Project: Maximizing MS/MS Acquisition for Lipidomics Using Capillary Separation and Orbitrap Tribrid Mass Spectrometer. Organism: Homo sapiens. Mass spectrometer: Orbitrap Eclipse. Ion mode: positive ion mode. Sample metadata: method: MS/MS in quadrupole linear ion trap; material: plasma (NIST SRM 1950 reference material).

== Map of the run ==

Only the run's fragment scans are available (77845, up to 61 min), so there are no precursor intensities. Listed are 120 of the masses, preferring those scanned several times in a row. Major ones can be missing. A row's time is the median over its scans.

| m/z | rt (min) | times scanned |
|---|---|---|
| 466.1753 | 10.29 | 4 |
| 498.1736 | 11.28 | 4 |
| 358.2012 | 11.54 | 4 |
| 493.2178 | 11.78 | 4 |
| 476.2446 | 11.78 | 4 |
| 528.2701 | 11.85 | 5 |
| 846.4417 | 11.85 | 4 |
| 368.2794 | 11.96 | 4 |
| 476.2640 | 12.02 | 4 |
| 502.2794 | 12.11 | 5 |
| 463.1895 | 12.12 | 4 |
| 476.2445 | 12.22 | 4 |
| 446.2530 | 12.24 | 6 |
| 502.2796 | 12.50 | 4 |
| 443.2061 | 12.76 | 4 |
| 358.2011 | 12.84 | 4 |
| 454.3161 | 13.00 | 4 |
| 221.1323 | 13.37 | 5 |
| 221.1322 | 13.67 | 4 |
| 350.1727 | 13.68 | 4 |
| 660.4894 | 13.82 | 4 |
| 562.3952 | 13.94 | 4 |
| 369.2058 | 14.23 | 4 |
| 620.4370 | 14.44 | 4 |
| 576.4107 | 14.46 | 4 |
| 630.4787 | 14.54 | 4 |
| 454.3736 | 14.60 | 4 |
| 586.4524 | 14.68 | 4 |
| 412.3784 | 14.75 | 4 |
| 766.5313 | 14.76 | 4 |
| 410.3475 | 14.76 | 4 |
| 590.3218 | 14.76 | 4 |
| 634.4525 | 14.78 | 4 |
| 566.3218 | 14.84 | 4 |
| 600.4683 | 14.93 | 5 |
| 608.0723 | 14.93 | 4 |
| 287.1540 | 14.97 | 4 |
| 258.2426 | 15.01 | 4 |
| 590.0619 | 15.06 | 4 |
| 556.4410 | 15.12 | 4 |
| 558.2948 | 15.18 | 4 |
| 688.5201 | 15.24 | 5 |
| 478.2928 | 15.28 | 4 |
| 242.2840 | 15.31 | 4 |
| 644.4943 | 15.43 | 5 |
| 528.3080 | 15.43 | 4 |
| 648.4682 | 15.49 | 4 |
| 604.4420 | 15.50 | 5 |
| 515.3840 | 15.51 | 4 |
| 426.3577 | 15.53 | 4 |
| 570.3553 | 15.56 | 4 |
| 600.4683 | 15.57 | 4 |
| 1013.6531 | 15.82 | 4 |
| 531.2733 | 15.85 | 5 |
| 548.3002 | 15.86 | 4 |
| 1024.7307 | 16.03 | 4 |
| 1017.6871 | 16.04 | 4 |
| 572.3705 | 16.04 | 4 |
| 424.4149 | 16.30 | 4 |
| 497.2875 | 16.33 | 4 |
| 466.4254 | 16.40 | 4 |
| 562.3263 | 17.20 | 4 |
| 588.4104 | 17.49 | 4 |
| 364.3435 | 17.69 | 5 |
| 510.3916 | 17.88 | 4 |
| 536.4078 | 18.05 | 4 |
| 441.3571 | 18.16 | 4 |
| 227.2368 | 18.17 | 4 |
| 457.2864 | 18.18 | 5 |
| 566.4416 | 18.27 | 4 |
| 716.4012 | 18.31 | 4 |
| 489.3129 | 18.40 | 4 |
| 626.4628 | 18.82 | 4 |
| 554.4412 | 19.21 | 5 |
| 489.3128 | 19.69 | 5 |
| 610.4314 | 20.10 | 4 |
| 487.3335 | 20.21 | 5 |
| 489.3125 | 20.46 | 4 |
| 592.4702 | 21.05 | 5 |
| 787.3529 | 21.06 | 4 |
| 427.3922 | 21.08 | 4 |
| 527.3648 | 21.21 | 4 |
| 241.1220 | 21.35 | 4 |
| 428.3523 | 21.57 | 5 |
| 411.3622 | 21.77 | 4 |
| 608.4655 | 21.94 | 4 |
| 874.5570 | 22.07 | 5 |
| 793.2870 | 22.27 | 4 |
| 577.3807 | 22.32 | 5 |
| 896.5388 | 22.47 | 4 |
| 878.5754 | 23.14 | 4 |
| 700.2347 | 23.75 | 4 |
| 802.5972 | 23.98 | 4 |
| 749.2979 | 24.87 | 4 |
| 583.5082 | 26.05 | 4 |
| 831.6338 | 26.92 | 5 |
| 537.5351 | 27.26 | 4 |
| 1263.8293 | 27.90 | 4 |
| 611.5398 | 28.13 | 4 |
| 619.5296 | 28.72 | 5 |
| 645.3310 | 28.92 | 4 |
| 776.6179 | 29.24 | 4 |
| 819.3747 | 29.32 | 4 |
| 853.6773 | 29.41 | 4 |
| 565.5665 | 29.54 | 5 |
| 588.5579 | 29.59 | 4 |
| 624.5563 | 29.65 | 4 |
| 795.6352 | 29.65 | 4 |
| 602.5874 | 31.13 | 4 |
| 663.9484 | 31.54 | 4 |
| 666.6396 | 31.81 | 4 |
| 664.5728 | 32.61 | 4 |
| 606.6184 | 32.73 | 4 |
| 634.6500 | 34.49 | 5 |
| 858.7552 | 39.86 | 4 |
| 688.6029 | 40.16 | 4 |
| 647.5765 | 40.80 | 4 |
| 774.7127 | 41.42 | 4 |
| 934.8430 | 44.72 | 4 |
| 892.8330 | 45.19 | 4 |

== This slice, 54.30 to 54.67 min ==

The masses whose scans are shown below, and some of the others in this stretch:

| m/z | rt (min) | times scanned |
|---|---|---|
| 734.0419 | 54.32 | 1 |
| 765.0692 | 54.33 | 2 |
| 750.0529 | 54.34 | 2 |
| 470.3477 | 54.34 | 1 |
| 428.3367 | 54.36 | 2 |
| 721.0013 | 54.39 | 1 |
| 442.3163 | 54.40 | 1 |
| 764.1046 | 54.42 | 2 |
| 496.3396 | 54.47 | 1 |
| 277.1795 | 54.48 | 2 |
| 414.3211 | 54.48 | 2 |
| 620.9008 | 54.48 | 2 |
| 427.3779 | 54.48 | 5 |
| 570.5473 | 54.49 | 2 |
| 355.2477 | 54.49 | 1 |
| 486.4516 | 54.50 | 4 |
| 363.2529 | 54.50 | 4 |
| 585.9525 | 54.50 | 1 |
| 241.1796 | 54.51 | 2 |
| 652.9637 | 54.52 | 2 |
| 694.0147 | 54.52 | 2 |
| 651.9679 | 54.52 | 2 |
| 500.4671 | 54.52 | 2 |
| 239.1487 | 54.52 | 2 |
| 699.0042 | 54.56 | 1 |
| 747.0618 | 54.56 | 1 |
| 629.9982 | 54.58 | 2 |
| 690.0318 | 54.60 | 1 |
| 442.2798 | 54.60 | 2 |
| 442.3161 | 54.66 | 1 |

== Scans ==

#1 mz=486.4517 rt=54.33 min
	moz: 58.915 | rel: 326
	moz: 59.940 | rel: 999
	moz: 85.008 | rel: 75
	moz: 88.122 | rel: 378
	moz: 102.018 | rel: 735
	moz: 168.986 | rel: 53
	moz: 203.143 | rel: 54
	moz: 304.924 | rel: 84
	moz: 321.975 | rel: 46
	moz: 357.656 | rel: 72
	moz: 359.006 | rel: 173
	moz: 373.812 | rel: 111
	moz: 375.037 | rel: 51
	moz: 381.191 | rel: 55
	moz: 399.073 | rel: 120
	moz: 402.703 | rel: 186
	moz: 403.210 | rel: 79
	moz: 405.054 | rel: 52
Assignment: Best ion formula, uncertain: C29H60NO4+. Much of the strong signal is not assigned to this ion.

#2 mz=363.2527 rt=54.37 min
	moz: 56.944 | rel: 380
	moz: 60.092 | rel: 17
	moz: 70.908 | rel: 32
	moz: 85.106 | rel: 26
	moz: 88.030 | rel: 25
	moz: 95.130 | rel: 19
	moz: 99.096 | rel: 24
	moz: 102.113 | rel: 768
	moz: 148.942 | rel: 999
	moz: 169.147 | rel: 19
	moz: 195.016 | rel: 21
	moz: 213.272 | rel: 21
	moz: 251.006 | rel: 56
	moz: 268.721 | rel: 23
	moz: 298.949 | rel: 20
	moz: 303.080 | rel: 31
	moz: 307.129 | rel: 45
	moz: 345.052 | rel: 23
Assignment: Best ion formula, uncertain: C22H35O4+. A better scan would help confirm this. Much of the strong signal is not assigned to this ion.

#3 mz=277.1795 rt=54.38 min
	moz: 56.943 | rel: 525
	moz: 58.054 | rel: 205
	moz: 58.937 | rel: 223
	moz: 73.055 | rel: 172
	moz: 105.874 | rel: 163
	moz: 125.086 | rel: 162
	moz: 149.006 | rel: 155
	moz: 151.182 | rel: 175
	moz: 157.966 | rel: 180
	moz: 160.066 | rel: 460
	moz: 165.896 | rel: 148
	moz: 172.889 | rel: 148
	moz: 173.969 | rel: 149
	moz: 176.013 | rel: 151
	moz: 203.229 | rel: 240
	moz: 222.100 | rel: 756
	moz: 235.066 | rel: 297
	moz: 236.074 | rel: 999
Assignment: Best ion formula, uncertain: C17H25O3+. This ion alone may not settle the call. Much of the strong signal is not assigned to this ion.

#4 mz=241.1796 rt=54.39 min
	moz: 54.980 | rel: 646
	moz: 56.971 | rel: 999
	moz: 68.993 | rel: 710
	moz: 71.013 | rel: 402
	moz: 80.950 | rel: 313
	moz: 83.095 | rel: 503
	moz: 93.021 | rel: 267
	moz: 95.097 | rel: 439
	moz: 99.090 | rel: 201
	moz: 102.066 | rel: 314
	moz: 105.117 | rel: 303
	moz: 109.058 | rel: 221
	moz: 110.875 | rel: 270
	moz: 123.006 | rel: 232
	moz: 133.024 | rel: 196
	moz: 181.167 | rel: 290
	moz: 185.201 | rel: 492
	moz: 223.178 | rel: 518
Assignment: No formula scored well. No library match.

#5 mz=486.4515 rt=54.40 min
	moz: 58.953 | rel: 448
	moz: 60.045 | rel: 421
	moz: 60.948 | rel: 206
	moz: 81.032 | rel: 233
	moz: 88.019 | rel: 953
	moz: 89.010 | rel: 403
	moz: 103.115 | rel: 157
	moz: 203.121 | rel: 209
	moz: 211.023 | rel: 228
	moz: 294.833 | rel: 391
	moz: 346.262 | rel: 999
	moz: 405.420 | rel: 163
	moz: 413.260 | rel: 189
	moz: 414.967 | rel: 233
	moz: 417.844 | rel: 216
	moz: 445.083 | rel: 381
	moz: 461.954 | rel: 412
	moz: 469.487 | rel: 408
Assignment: Best ion formula, uncertain: C29H60NO4+. Much of the strong signal is not assigned to this ion.

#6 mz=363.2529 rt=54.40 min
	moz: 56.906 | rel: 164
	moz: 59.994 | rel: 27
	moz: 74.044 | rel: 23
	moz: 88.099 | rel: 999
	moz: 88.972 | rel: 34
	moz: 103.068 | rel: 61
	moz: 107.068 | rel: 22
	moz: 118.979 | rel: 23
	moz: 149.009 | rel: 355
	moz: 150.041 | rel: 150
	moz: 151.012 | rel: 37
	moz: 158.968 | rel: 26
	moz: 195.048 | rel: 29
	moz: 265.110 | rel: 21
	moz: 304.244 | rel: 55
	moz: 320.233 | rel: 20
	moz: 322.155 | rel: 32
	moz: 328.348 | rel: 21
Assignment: Best ion formula, uncertain: C22H35O4+. A better scan would help confirm this. Much of the strong signal is not assigned to this ion.

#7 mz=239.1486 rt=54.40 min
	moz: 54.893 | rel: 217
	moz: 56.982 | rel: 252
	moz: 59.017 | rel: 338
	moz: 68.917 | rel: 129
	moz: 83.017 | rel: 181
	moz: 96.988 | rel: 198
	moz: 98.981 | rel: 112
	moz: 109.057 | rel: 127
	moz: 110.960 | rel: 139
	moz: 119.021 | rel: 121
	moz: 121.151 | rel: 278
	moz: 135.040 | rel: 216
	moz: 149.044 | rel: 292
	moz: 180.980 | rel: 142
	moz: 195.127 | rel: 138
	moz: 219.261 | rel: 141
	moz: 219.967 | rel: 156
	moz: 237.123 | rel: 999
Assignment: Best ion formula, uncertain: C10H23O6+. The call may need more than this one scan. Much of the strong signal is not assigned to this ion.

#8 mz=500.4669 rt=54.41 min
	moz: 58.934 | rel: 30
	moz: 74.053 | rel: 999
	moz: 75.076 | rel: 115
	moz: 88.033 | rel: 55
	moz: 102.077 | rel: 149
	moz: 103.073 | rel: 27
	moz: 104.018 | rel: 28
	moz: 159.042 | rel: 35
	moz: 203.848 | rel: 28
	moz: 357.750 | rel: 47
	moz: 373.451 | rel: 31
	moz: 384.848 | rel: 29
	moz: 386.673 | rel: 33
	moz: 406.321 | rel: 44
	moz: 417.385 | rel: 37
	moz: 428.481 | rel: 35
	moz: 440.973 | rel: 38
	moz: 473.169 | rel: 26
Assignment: Best ion formula, uncertain: C30H62NO4+. A better scan would help confirm this. Much of the strong signal is not assigned to this ion.

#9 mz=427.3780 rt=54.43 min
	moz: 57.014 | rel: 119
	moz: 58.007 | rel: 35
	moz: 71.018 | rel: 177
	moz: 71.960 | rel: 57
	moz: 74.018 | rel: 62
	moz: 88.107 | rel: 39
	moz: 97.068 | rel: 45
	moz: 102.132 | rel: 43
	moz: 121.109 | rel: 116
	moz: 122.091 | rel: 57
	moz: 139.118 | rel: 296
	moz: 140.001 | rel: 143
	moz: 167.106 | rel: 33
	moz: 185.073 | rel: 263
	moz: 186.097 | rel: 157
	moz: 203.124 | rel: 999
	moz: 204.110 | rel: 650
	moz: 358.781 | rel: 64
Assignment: The ion is C26H51O4+. A better scan would help confirm this. Much of the strong signal is not assigned to this ion.

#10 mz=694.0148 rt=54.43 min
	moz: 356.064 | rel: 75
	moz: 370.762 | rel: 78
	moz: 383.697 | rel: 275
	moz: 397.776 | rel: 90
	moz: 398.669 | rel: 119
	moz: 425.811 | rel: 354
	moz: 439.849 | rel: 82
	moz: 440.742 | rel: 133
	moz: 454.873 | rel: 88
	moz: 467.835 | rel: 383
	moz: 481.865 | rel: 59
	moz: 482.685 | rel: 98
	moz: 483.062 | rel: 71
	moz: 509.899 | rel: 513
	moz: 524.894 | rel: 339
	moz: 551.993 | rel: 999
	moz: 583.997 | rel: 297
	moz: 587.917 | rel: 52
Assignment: Reads as inorganic or metal-containing ion.

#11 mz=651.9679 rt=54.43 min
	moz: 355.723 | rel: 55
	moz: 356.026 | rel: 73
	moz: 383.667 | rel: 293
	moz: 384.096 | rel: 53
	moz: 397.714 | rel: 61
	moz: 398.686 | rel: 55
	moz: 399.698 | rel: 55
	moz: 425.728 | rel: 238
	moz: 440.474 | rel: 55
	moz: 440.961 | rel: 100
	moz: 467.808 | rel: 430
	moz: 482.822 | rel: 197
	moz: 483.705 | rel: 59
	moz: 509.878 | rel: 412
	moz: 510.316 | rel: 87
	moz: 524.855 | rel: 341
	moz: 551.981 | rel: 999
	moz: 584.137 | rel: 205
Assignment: Reads as inorganic or metal-containing ion.

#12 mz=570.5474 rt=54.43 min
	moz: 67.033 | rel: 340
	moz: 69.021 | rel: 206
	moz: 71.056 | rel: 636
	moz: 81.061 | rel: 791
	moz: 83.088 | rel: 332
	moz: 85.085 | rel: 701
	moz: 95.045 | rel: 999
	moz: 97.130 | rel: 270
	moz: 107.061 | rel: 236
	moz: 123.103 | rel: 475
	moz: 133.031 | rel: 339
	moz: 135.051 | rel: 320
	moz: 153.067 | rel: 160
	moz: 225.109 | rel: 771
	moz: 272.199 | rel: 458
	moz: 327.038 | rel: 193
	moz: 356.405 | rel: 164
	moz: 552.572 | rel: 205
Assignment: No formula scored well. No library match.

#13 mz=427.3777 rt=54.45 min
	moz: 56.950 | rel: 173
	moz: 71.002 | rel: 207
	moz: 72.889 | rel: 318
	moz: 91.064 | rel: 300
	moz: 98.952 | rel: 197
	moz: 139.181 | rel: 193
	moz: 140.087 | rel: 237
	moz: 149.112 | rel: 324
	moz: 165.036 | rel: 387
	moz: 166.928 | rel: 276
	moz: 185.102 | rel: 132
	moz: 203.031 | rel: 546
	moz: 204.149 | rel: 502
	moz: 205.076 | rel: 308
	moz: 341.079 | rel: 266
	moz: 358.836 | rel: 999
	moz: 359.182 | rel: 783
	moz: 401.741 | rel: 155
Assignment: The ion is C26H51O4+. A better scan would help confirm this. Much of the strong signal is not assigned to this ion.

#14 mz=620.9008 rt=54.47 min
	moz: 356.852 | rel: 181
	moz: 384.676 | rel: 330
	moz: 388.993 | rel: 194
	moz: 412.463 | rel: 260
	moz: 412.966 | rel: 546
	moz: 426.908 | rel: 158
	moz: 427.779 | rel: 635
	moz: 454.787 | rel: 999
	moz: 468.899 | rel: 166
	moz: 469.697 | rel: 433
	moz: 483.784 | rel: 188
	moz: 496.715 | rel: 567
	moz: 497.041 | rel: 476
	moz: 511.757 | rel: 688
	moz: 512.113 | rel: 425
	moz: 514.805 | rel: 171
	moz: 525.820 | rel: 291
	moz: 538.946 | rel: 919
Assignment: Reads as inorganic or metal-containing ion.

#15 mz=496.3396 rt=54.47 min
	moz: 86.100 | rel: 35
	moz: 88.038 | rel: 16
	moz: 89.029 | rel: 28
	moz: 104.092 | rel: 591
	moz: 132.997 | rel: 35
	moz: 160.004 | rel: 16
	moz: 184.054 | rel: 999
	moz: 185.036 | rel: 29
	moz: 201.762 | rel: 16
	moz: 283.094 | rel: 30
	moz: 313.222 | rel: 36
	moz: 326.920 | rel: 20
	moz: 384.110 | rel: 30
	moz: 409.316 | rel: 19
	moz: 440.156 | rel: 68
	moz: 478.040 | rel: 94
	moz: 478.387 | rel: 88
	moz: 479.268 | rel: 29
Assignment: Best ion formula, uncertain: C24H51NO7P+. A better scan would help confirm this.

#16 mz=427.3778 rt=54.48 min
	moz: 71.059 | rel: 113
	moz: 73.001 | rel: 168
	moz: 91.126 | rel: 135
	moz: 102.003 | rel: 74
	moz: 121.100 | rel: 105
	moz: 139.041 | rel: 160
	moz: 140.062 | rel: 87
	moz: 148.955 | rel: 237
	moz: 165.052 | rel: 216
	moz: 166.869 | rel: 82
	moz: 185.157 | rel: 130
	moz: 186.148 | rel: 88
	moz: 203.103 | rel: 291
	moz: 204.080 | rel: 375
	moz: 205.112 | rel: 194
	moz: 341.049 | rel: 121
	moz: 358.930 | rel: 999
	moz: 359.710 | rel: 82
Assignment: The ion is C26H51O4+. A better scan would help confirm this. Much of the strong signal is not assigned to this ion.

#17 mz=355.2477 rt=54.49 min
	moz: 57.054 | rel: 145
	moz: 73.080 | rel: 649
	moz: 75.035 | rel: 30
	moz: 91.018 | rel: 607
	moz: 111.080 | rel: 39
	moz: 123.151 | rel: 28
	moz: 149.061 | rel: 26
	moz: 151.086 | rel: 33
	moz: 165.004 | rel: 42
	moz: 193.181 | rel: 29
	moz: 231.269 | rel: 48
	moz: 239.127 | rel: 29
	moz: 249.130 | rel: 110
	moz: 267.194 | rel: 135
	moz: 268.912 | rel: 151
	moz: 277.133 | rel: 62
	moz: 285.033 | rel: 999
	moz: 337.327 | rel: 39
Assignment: Best ion formula, uncertain: C20H35O5+. This ion alone may not settle the call. Much of the strong signal is not assigned to this ion.

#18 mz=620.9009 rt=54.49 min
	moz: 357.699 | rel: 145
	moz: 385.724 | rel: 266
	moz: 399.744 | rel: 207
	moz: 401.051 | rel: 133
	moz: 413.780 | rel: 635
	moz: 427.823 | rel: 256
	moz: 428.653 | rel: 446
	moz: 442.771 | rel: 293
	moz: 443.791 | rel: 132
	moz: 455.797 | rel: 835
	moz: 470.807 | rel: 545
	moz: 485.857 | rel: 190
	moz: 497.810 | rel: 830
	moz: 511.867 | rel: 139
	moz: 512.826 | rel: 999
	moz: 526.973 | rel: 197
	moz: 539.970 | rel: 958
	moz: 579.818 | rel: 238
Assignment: Reads as inorganic or metal-containing ion.

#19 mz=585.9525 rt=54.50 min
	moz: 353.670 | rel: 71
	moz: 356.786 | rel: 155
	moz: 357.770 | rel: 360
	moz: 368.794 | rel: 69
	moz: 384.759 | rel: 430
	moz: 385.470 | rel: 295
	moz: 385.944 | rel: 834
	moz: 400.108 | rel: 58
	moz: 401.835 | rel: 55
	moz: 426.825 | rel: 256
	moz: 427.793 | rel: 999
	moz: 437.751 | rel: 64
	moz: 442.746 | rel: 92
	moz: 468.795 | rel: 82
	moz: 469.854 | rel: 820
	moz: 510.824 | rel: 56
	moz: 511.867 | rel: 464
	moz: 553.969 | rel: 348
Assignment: Reads as inorganic or metal-containing ion.

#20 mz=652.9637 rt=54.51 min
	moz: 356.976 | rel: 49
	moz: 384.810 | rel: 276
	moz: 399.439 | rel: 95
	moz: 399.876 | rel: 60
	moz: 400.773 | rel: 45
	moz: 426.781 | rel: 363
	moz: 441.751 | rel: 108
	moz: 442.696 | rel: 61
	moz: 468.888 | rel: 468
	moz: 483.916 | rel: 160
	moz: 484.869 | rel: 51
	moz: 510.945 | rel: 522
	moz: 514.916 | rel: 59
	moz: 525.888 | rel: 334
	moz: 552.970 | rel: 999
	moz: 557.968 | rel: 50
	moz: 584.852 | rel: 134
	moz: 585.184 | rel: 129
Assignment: Reads as inorganic or metal-containing ion.

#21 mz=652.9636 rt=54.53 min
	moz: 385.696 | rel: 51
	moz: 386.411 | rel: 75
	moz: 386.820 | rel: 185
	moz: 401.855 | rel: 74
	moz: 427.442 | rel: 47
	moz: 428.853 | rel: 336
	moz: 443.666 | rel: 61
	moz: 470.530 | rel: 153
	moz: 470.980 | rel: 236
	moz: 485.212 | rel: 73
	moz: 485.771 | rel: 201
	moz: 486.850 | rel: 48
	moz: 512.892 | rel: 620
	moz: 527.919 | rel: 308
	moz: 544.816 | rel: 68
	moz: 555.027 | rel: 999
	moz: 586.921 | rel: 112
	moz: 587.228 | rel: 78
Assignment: Reads as inorganic or metal-containing ion.

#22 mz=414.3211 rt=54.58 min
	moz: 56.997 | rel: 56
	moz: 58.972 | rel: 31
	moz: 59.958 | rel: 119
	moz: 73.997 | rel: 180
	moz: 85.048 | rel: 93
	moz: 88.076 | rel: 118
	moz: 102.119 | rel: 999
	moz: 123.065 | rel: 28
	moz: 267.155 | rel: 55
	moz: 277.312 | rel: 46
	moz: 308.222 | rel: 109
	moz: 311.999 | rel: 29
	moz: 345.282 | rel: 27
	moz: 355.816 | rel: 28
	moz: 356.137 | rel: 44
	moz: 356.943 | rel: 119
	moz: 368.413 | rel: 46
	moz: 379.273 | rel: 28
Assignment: No formula scored well. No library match.

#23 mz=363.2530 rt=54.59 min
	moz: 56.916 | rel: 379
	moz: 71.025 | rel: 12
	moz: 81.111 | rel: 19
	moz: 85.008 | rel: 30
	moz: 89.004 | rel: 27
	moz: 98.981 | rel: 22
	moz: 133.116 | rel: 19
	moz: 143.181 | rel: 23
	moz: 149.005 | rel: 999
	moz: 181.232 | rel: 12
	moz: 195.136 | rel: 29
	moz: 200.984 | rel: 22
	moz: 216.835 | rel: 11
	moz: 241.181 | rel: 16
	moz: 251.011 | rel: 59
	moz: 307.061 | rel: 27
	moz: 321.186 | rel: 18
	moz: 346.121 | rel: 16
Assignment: Best ion formula, uncertain: C22H35O4+. A better scan would help confirm this. Much of the strong signal is not assigned to this ion.

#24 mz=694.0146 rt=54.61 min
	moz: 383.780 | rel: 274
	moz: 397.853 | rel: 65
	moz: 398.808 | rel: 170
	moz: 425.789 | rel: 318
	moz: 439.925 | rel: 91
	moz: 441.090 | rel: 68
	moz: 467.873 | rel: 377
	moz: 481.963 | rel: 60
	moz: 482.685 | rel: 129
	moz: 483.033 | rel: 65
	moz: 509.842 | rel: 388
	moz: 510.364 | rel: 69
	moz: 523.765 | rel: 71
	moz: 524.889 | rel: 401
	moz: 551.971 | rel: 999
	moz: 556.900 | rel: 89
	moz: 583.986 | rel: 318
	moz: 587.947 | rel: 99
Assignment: Reads as inorganic or metal-containing ion.

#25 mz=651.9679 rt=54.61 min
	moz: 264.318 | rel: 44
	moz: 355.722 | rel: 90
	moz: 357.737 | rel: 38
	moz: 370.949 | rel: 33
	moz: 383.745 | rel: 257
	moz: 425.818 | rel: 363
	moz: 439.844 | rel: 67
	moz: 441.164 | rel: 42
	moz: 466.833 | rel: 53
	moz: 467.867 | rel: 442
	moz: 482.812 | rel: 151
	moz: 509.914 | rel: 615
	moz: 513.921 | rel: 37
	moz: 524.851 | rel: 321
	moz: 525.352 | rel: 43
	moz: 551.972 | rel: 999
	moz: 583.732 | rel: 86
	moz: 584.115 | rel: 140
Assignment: Reads as inorganic or metal-containing ion.

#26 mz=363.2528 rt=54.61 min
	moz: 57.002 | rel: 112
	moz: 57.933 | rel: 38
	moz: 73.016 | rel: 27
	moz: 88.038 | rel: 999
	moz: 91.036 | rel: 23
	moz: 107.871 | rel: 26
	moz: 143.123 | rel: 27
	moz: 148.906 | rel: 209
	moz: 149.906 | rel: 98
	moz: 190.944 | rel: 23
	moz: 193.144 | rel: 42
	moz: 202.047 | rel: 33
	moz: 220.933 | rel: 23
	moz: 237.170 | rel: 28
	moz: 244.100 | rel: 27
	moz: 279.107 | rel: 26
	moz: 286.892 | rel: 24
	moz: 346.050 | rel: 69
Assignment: The ion is C22H35O4+. A better scan would help confirm this. Much of the strong signal is not assigned to this ion.

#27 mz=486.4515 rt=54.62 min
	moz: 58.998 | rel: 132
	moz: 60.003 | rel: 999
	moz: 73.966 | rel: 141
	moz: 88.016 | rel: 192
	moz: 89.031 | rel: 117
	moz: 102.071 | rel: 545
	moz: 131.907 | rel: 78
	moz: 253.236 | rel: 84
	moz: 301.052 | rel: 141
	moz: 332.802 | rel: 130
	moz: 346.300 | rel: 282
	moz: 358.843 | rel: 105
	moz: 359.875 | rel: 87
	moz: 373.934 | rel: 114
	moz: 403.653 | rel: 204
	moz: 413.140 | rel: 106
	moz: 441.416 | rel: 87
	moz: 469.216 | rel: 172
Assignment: Best ion formula, uncertain: C29H60NO4+. Much of the strong signal is not assigned to this ion.

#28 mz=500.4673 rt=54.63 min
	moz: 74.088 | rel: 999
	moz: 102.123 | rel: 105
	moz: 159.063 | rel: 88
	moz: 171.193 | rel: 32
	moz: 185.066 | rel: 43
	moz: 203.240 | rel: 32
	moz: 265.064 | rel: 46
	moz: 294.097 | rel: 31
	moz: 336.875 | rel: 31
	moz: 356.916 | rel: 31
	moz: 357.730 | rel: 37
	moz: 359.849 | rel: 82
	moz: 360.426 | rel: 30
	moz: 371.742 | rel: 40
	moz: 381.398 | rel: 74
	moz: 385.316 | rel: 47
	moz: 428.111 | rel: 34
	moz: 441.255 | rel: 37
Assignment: Best ion formula, uncertain: C30H62NO4+. A better scan would help confirm this. Much of the strong signal is not assigned to this ion.

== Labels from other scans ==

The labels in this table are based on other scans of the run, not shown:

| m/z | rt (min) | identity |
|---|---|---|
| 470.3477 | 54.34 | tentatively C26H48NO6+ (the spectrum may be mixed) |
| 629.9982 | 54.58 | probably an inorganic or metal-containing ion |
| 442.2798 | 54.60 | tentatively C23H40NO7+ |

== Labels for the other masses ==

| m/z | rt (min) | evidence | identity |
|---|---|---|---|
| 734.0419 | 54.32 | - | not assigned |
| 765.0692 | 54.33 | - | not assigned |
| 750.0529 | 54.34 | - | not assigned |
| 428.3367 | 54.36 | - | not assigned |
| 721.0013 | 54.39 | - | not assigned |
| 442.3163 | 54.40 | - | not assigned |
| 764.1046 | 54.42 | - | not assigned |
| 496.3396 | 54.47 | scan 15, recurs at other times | tentatively C24H51NO7P+ (perhaps background, or a peak's tail) |
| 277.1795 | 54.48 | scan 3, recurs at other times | tentatively C17H25O3+ (the spectrum may be mixed) (perhaps background, or a peak's tail) |
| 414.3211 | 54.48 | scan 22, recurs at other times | not assigned (perhaps background, or a peak's tail) |
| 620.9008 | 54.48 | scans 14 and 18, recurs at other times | probably an inorganic or metal-containing ion (perhaps background, or a peak's tail) |
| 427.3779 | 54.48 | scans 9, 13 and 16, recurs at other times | probably C26H51O4+ (the spectrum may be mixed) (perhaps background, or a peak's tail) |
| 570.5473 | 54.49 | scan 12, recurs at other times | not assigned (perhaps background, or a peak's tail) |
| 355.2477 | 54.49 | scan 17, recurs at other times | tentatively C20H35O5+ (the spectrum may be mixed) (perhaps background, or a peak's tail) |
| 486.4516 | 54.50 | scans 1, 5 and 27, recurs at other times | tentatively C29H60NO4+ (the spectrum may be mixed) (perhaps background, or a peak's tail) |
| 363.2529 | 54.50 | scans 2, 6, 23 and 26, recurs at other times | tentatively C22H35O4+ (the spectrum may be mixed) (perhaps background, or a peak's tail) |
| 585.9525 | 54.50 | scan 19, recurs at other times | probably an inorganic or metal-containing ion (perhaps background, or a peak's tail) |
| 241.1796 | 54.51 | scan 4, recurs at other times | not assigned (perhaps background, or a peak's tail) |
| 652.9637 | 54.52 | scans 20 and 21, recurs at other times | probably an inorganic or metal-containing ion (perhaps background, or a peak's tail) |
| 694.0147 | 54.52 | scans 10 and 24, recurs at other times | probably an inorganic or metal-containing ion (perhaps background, or a peak's tail) |
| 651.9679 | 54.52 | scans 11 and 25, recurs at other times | probably an inorganic or metal-containing ion (perhaps background, or a peak's tail) |
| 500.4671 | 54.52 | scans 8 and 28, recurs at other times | tentatively C30H62NO4+ (the spectrum may be mixed) (perhaps background, or a peak's tail) |
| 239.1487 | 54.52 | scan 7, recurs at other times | tentatively C10H23O6+ (the spectrum may be mixed) (perhaps background, or a peak's tail) |
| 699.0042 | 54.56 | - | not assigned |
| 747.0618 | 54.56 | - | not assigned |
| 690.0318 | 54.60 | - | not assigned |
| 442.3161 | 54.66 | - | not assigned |